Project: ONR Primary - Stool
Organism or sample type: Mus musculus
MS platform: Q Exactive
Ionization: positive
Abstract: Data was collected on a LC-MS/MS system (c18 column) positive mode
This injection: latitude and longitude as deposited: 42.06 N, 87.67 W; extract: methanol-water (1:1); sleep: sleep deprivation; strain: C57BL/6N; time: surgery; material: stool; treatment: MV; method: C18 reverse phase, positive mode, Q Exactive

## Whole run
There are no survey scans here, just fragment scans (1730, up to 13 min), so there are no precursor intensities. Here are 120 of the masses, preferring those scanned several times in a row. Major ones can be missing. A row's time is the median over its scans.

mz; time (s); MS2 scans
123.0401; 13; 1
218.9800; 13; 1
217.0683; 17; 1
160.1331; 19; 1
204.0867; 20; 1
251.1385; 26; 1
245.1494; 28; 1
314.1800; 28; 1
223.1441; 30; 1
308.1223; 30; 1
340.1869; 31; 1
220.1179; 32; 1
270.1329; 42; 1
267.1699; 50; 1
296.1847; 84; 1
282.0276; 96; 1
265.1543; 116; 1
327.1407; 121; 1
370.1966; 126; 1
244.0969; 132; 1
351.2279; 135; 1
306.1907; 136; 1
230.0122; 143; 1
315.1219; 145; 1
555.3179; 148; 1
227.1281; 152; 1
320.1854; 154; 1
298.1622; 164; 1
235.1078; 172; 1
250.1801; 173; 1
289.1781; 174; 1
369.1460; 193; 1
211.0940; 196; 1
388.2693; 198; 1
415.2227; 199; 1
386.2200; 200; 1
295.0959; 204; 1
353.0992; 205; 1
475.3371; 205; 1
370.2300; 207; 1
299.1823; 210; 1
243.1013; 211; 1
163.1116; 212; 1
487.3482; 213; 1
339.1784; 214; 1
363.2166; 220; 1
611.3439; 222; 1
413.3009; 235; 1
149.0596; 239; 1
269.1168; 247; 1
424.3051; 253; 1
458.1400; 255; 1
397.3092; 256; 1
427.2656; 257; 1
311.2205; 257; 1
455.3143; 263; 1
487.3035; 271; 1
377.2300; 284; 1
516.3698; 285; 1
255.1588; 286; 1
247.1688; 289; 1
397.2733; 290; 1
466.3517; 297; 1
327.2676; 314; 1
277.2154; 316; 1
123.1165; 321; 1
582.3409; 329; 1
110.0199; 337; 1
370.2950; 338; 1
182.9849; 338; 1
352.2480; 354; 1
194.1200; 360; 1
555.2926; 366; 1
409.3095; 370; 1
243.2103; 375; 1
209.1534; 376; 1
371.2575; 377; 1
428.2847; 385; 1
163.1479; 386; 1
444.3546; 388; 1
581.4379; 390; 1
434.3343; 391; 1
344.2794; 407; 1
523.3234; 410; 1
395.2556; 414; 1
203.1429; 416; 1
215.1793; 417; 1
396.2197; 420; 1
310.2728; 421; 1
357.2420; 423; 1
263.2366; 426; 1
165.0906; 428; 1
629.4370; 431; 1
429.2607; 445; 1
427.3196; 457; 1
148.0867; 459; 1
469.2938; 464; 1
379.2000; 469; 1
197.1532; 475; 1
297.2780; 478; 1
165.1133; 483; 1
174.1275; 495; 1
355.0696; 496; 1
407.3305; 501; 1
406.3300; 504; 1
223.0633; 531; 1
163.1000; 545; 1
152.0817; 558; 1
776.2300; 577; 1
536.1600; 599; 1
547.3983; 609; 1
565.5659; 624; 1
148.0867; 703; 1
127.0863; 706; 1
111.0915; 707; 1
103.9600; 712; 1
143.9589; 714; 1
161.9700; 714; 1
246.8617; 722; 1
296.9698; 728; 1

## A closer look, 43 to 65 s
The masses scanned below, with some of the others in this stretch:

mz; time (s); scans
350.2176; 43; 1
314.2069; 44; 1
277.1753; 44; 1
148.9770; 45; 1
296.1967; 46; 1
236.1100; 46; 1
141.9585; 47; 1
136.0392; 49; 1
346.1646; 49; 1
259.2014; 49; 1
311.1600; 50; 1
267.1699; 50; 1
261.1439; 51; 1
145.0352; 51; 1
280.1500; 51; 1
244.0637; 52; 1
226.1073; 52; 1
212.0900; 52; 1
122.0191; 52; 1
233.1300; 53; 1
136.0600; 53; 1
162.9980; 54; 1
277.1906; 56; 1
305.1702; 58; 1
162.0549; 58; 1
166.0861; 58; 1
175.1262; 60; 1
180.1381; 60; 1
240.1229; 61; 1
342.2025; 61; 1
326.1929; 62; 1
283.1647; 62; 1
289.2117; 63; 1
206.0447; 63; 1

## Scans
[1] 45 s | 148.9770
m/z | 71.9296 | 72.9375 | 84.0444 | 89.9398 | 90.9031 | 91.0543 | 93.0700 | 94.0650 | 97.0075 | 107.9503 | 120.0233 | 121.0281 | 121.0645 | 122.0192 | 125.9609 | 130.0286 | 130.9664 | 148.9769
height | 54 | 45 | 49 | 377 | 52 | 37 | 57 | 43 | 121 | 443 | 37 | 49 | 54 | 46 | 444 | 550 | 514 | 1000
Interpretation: Reads as inorganic or metal-containing ion. Confidence 0.80.

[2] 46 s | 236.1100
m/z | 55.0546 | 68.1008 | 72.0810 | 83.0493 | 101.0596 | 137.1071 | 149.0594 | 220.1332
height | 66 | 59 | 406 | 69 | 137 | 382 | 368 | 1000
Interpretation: Low-mass fragments fit 83.0493 C5H7O+, 72.0810 C4H10N+, 55.0546 C4H7+.

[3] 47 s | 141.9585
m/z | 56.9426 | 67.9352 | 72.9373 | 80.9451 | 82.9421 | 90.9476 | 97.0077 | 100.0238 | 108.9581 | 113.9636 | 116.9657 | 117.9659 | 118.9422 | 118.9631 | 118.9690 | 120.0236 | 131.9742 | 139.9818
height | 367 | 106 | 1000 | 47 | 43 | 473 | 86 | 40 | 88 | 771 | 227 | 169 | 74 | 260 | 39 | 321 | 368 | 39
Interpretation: Reads as inorganic or metal-containing ion. Confidence 0.80.

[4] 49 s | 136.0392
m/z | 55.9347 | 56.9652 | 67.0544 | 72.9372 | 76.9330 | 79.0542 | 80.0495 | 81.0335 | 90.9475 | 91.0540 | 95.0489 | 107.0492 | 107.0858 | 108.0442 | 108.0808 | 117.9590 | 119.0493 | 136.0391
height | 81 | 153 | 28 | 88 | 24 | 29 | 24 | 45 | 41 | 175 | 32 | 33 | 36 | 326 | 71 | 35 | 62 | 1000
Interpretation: Ion formula probably C7H6NO2+.

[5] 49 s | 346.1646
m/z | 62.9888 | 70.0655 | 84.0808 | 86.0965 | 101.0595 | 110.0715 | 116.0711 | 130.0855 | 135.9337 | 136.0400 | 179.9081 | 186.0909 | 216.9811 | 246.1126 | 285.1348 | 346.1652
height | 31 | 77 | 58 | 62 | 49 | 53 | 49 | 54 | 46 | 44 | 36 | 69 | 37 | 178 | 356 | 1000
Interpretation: Ion formula probably C19H24NO5+. A better scan would help confirm this. Confidence 0.84.
Fragment ions: 70.0655 = C4H8N+; 84.0808 = C5H10N+; 86.0965 = C5H12N+; 101.0595 = C5H9O2+; 116.0711 = C5H10NO2+; 130.0855 = C6H12NO2+; 136.0400 = C7H6NO2+; 186.0909 = C12H12NO+ loss of C7H12O4; 246.1126 = C14H16NO3+ loss of C5H8O2; 285.1348 = C17H19NO3+•; 346.1652 = C19H24NO5+ (precursor)

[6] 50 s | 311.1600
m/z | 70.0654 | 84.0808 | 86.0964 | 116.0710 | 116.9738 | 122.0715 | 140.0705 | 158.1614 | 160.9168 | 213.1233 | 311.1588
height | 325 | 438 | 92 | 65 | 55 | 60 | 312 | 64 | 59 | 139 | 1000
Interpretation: Ion formula probably C15H23N2O5+. Confidence 0.50.
Fragment ions: 70.0654 = C4H8N+; 84.0808 = C5H10N+; 86.0964 = C5H12N+; 116.0710 = C5H10NO2+ loss of C10H13NO3; 140.0705 = C7H10NO2+ loss of C8H13NO3; 213.1233 = C10H17N2O3+ loss of C5H6O2; 311.1588 = C15H23N2O5+ (precursor)

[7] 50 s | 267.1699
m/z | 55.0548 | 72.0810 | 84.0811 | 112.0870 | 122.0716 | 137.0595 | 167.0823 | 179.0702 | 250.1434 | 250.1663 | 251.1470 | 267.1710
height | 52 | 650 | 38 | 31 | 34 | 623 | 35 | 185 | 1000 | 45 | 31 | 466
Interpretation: Likely COc1cc(CCC(=O)NCCCCN)ccc1O (C14H22N2O3, [M+H]+). Confidence 0.76. Likely class: Phenols.
Fragment ions: 55.0548 = C4H7+; 72.0810 = C4H10N+ (*CCCCN); 137.0595 = C8H9O2+ (*Cc1ccc(O)c(OC)c1); 179.0702 = C10H11O3+ (*C(=O)CCc1ccc(O)c(OC)c1); 250.1434 = C14H20NO3+ loss of NH3; 267.1710 = C14H23N2O3+ (precursor)
Ranked candidates for C14H22N2O3 [M+H]+: COc1cc(CCC(=O)NCCCCN)ccc1O (0.76); something else (0.24)

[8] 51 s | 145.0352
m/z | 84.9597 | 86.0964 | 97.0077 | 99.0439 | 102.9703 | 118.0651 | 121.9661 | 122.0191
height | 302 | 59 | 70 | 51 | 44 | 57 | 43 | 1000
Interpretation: Low-mass fragments fit 99.0439 C5H7O2+.

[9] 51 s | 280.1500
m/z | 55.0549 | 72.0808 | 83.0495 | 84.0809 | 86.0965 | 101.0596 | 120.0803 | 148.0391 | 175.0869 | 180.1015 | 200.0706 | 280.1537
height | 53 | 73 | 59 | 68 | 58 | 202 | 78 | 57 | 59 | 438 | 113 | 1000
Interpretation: Low-mass fragments fit 101.0596 C5H9O2+, 86.0965 C5H12N+, 84.0809 C5H10N+, 83.0495 C5H7O+, 72.0808 C4H10N+.

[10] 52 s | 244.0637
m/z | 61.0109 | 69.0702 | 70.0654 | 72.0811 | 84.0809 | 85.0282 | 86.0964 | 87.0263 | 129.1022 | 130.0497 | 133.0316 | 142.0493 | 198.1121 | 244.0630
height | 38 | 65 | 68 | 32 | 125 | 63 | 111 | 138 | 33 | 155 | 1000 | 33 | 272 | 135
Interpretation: Likely formula C10H13NO4S ([M+H]+, ion C10H14NO4S+). A better scan would help confirm this. Confidence 0.73.
Fragment ions: 69.0702 = C5H9+ loss of C5H5NO4S; 70.0654 = C4H8N+ loss of C6H6O4S; 84.0809 = C5H10N+ loss of C5H4O4S; 85.0282 = C4H5O2+ loss of C6H9NO2S; 87.0263 = C4H7S+ loss of C6H7NO4; 130.0497 = C5H8NO3+ loss of C5H6OS; 133.0316 = C5H9O2S+ loss of C5H5NO2; 244.0630 = C10H14NO4S+ (precursor)

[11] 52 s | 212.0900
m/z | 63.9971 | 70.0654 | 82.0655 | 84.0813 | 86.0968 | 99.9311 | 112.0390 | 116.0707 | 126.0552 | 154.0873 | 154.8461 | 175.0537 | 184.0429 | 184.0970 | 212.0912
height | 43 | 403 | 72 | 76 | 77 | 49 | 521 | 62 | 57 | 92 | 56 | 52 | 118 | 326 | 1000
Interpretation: Likely formula C10H13NO4 ([M+H]+, ion C10H14NO4+). Confidence 0.84.
Fragment ions: 70.0654 = C4H8N+ loss of C6H6O4; 82.0655 = C5H8N+ loss of C5H6O4; 84.0813 = C5H10N+ loss of C5H4O4; 112.0390 = C5H6NO2+ loss of C5H8O2; 116.0707 = C5H10NO2+ loss of C5H4O2; 126.0552 = C6H8NO2+ loss of C4H6O2; 184.0970 = C9H14NO3+ loss of CO; 212.0912 = C10H14NO4+ (precursor)

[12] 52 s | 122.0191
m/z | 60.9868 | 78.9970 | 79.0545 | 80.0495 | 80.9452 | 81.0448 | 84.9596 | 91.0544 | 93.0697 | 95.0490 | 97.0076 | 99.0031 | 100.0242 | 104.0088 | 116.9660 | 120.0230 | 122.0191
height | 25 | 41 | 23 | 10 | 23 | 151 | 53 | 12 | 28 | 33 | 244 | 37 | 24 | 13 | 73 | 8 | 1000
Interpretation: Unassigned.

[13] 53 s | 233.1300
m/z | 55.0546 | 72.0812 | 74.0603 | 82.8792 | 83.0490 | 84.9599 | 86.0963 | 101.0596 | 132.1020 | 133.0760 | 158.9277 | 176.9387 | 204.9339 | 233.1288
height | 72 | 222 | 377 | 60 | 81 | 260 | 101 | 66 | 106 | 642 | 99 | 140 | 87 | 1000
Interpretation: Ion formula probably C13H17N2O2+. Confidence 0.75.
Fragment ions: 55.0546 = C4H7+ loss of C9H10N2O2; 72.0812 = C4H10N+ loss of C9H7NO2; 74.0603 = C3H8NO+ loss of C10H9NO; 83.0490 = C5H7O+ loss of C8H10N2O; 86.0963 = C5H12N+ loss of C8H5NO2; 101.0596 = C5H9O2+ loss of C8H8N2; 133.0760 = C8H9N2+ loss of C5H8O2; 233.1288 = C13H17N2O2+ (precursor)

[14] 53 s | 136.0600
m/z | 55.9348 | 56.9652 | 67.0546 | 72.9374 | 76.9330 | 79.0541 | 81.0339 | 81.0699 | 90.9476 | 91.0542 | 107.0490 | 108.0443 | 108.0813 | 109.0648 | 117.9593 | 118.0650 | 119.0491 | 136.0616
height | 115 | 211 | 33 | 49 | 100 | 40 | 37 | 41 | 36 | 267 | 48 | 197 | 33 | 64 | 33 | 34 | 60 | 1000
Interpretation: Low-mass fragments fit 67.0546 C5H7+.

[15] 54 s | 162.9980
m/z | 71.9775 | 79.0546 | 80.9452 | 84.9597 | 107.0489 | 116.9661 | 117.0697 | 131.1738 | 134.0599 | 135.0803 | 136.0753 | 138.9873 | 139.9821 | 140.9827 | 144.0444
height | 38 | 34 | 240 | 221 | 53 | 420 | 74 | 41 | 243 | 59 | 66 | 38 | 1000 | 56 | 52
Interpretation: Reads as inorganic or metal-containing ion. Confidence 0.80.

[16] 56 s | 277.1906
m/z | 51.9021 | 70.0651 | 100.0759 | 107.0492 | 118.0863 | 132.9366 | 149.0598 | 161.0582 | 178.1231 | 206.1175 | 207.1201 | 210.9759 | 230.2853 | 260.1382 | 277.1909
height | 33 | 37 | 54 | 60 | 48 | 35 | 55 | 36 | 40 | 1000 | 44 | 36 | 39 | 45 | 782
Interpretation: Likely formula C16H24N2O2 ([M+H]+, ion C16H25N2O2+). Confidence 0.88.
Fragment ions: 100.0759 = C5H10NO+ loss of C11H15NO; 107.0492 = C7H7O+ loss of C9H18N2O; 118.0863 = C5H12NO2+ loss of C11H13N; 149.0598 = C9H9O2+ loss of C7H16N2; 178.1231 = C11H16NO+ loss of C5H9NO; 206.1175 = C12H16NO2+ loss of C4H9N; 277.1909 = C16H25N2O2+ (precursor)
Ranked candidates for C16H24N2O2 [M+H]+: O=C(CCc1ccc(O)cc1)NCCCN1CCCC1 (in silico) (0.21); something else (0.79)

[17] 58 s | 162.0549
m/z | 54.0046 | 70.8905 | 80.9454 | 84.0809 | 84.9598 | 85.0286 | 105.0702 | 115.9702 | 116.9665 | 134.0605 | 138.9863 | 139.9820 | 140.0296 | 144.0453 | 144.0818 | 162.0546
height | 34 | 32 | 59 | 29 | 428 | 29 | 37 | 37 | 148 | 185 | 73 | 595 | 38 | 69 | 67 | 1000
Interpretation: Reads as magnesium adduct ion (MgC3H12N3OS+). Confidence 0.56.

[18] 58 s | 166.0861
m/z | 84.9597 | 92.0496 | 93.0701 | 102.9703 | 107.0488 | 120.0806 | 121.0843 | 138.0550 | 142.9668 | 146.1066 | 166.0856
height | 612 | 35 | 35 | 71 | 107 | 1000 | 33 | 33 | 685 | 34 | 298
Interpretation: [M+H]+ of C9H11NO2; a weak lead is Phenylalanine, NC(Cc1ccccc1)C(=O)O or something close to it.

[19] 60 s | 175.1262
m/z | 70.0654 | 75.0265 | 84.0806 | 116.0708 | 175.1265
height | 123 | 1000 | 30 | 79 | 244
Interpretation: Ion formula probably C8H19N2S+. Confidence 0.72.
Fragment ions: 70.0654 = C4H8N+ loss of C4H11NS; 75.0265 = C3H7S+ loss of C5H12N2; 175.1265 = C8H19N2S+ (precursor)

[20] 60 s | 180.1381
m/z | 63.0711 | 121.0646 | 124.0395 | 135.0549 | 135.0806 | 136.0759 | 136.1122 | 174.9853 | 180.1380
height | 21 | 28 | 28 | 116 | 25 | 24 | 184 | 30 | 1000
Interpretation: Ion formula C11H18NO+; adduct and structure open. A better scan would help confirm this. Confidence 0.96.
Fragment ions: 121.0646 = C8H9O+ loss of C3H9N; 135.0806 = C9H11O+ loss of C2H7N; 136.0759 = C8H10NO+ loss of C3H8; 136.1122 = C9H14N+ loss of C2H4O; 180.1380 = C11H18NO+ (precursor)

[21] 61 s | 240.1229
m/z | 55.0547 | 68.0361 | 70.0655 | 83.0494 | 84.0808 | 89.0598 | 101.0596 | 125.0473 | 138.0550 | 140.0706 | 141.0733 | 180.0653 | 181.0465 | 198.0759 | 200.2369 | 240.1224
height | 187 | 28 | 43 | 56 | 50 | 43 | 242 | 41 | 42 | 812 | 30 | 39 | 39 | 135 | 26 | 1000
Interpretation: Ion formula probably C12H18NO4+. A better scan would help confirm this. Confidence 0.78.
Fragment ions: 55.0547 = C4H7+ loss of C8H11NO4; 70.0655 = C4H8N+ loss of C8H10O4; 83.0494 = C5H7O+ loss of C7H11NO3; 84.0808 = C5H10N+ loss of C7H8O4; 89.0598 = C4H9O2+ loss of C8H9NO2; 101.0596 = C5H9O2+ loss of C7H9NO2; 138.0550 = C7H8NO2+ loss of C5H10O2; 140.0706 = C7H10NO2+ loss of C5H8O2; 180.0653 = C9H10NO3+ loss of C3H8O; 198.0759 = C9H12NO4+ loss of C3H6; 240.1224 = C12H18NO4+ (precursor)

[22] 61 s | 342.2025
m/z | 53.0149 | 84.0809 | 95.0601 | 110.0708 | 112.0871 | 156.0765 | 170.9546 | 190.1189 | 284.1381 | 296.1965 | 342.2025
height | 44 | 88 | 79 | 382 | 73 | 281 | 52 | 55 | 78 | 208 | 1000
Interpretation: Likely formula C16H27N3O5 ([M+H]+, ion C16H28N3O5+). Confidence 0.86. Likely class: Carboxylic acids and derivatives.
Fragment ions: 84.0809 = C5H10N+; 95.0601 = C5H7N2+; 110.0708 = C5H8N3+; 112.0871 = C5H10N3+; 156.0765 = C6H10N3O2+ loss of C10H18O3; 190.1189 = C7H16N3O3+ loss of C9H12O2; 296.1965 = C15H26N3O3+ loss of CH2O2; 342.2025 = C16H28N3O5+ (precursor)
Ranked candidates for C16H27N3O5 [M+H]+: O=C(CC(O)CCCCCCCO)NC(Cc1cnc[nH]1)C(=O)O (in silico) (0.16); something else (0.84)

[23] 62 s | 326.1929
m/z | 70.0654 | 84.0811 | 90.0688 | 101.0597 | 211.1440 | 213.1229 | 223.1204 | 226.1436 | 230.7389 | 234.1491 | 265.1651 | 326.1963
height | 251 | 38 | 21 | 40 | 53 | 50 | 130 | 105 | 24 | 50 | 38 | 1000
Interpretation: Low-mass fragments fit 101.0597 C5H9O2+, 84.0811 C5H10N+, 70.0654 C4H8N+.

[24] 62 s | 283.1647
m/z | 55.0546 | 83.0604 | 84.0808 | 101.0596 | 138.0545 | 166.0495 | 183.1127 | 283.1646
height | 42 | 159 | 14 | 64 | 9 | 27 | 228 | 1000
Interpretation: Ion formula probably C14H23N2O4+. Confidence 0.62.
Fragment ions: 55.0546 = C4H7+; 83.0604 = C4H7N2+; 84.0808 = C5H10N+ loss of C9H13NO4; 101.0596 = C5H9O2+ loss of C9H14N2O2; 166.0495 = C8H8NO3+ loss of C6H15NO; 183.1127 = C9H15N2O2+ loss of C5H8O2; 283.1646 = C14H23N2O4+ (precursor)
Ranked candidates for C14H23N2O4 [M]+: Cc1n(CCCCC(=O)O)cc[n+]1CCCCC(=O)O (in silico) (0.16); something else (0.84)

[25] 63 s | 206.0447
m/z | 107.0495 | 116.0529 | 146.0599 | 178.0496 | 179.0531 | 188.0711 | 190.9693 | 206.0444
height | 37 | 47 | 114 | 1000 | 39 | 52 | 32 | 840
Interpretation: Likely xanthurenic acid, O=C(O)c1cc(O)c2cccc(O)c2n1 (C10H7NO4, [M+H]+). Confidence 0.72. Likely class: Quinolines and derivatives.
Fragment ions: 178.0496 = C9H8NO3+ loss of CO; 206.0444 = C10H8NO4+ (precursor)
Ranked candidates for C10H7NO4 [M+H]+: xanthurenic acid, O=C(O)c1cc(O)c2cccc(O)c2n1 (0.72); something else (0.28)

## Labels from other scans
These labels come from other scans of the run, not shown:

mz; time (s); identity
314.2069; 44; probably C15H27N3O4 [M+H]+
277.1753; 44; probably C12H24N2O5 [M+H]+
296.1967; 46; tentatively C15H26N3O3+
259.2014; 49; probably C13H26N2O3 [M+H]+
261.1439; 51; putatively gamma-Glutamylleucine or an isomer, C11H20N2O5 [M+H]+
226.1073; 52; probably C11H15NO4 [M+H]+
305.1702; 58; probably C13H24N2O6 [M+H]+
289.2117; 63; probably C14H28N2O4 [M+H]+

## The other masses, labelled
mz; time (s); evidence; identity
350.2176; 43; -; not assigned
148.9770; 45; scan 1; probably an inorganic or metal-containing ion
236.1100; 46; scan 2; not assigned
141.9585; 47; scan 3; probably an inorganic or metal-containing ion
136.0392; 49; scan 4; tentatively C7H6NO2+
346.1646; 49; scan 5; tentatively C19H24NO5+
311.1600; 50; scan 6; tentatively C15H23N2O5+
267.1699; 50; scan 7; likely COc1cc(CCC(=O)NCCCCN)ccc1O, C14H22N2O3 [M+H]+
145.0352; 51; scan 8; not assigned
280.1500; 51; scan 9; not assigned
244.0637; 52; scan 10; probably C10H13NO4S [M+H]+
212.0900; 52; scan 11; probably C10H13NO4 [M+H]+
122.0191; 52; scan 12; not assigned
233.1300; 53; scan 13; tentatively C13H17N2O2+
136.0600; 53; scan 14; not assigned
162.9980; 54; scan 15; probably an inorganic or metal-containing ion
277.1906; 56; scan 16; probably C16H24N2O2 [M+H]+
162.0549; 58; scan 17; probably a magnesium adduct ion
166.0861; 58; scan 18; tentatively Phenylalanine or an isomer, C9H11NO2 [M+H]+
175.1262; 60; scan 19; tentatively C8H19N2S+
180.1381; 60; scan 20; probably C11H18NO+
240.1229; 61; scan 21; tentatively C12H18NO4+
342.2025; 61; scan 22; probably C16H27N3O5 [M+H]+
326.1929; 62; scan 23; not assigned
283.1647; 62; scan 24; tentatively C14H23N2O4+
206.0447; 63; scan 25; likely xanthurenic acid, C10H7NO4 [M+H]+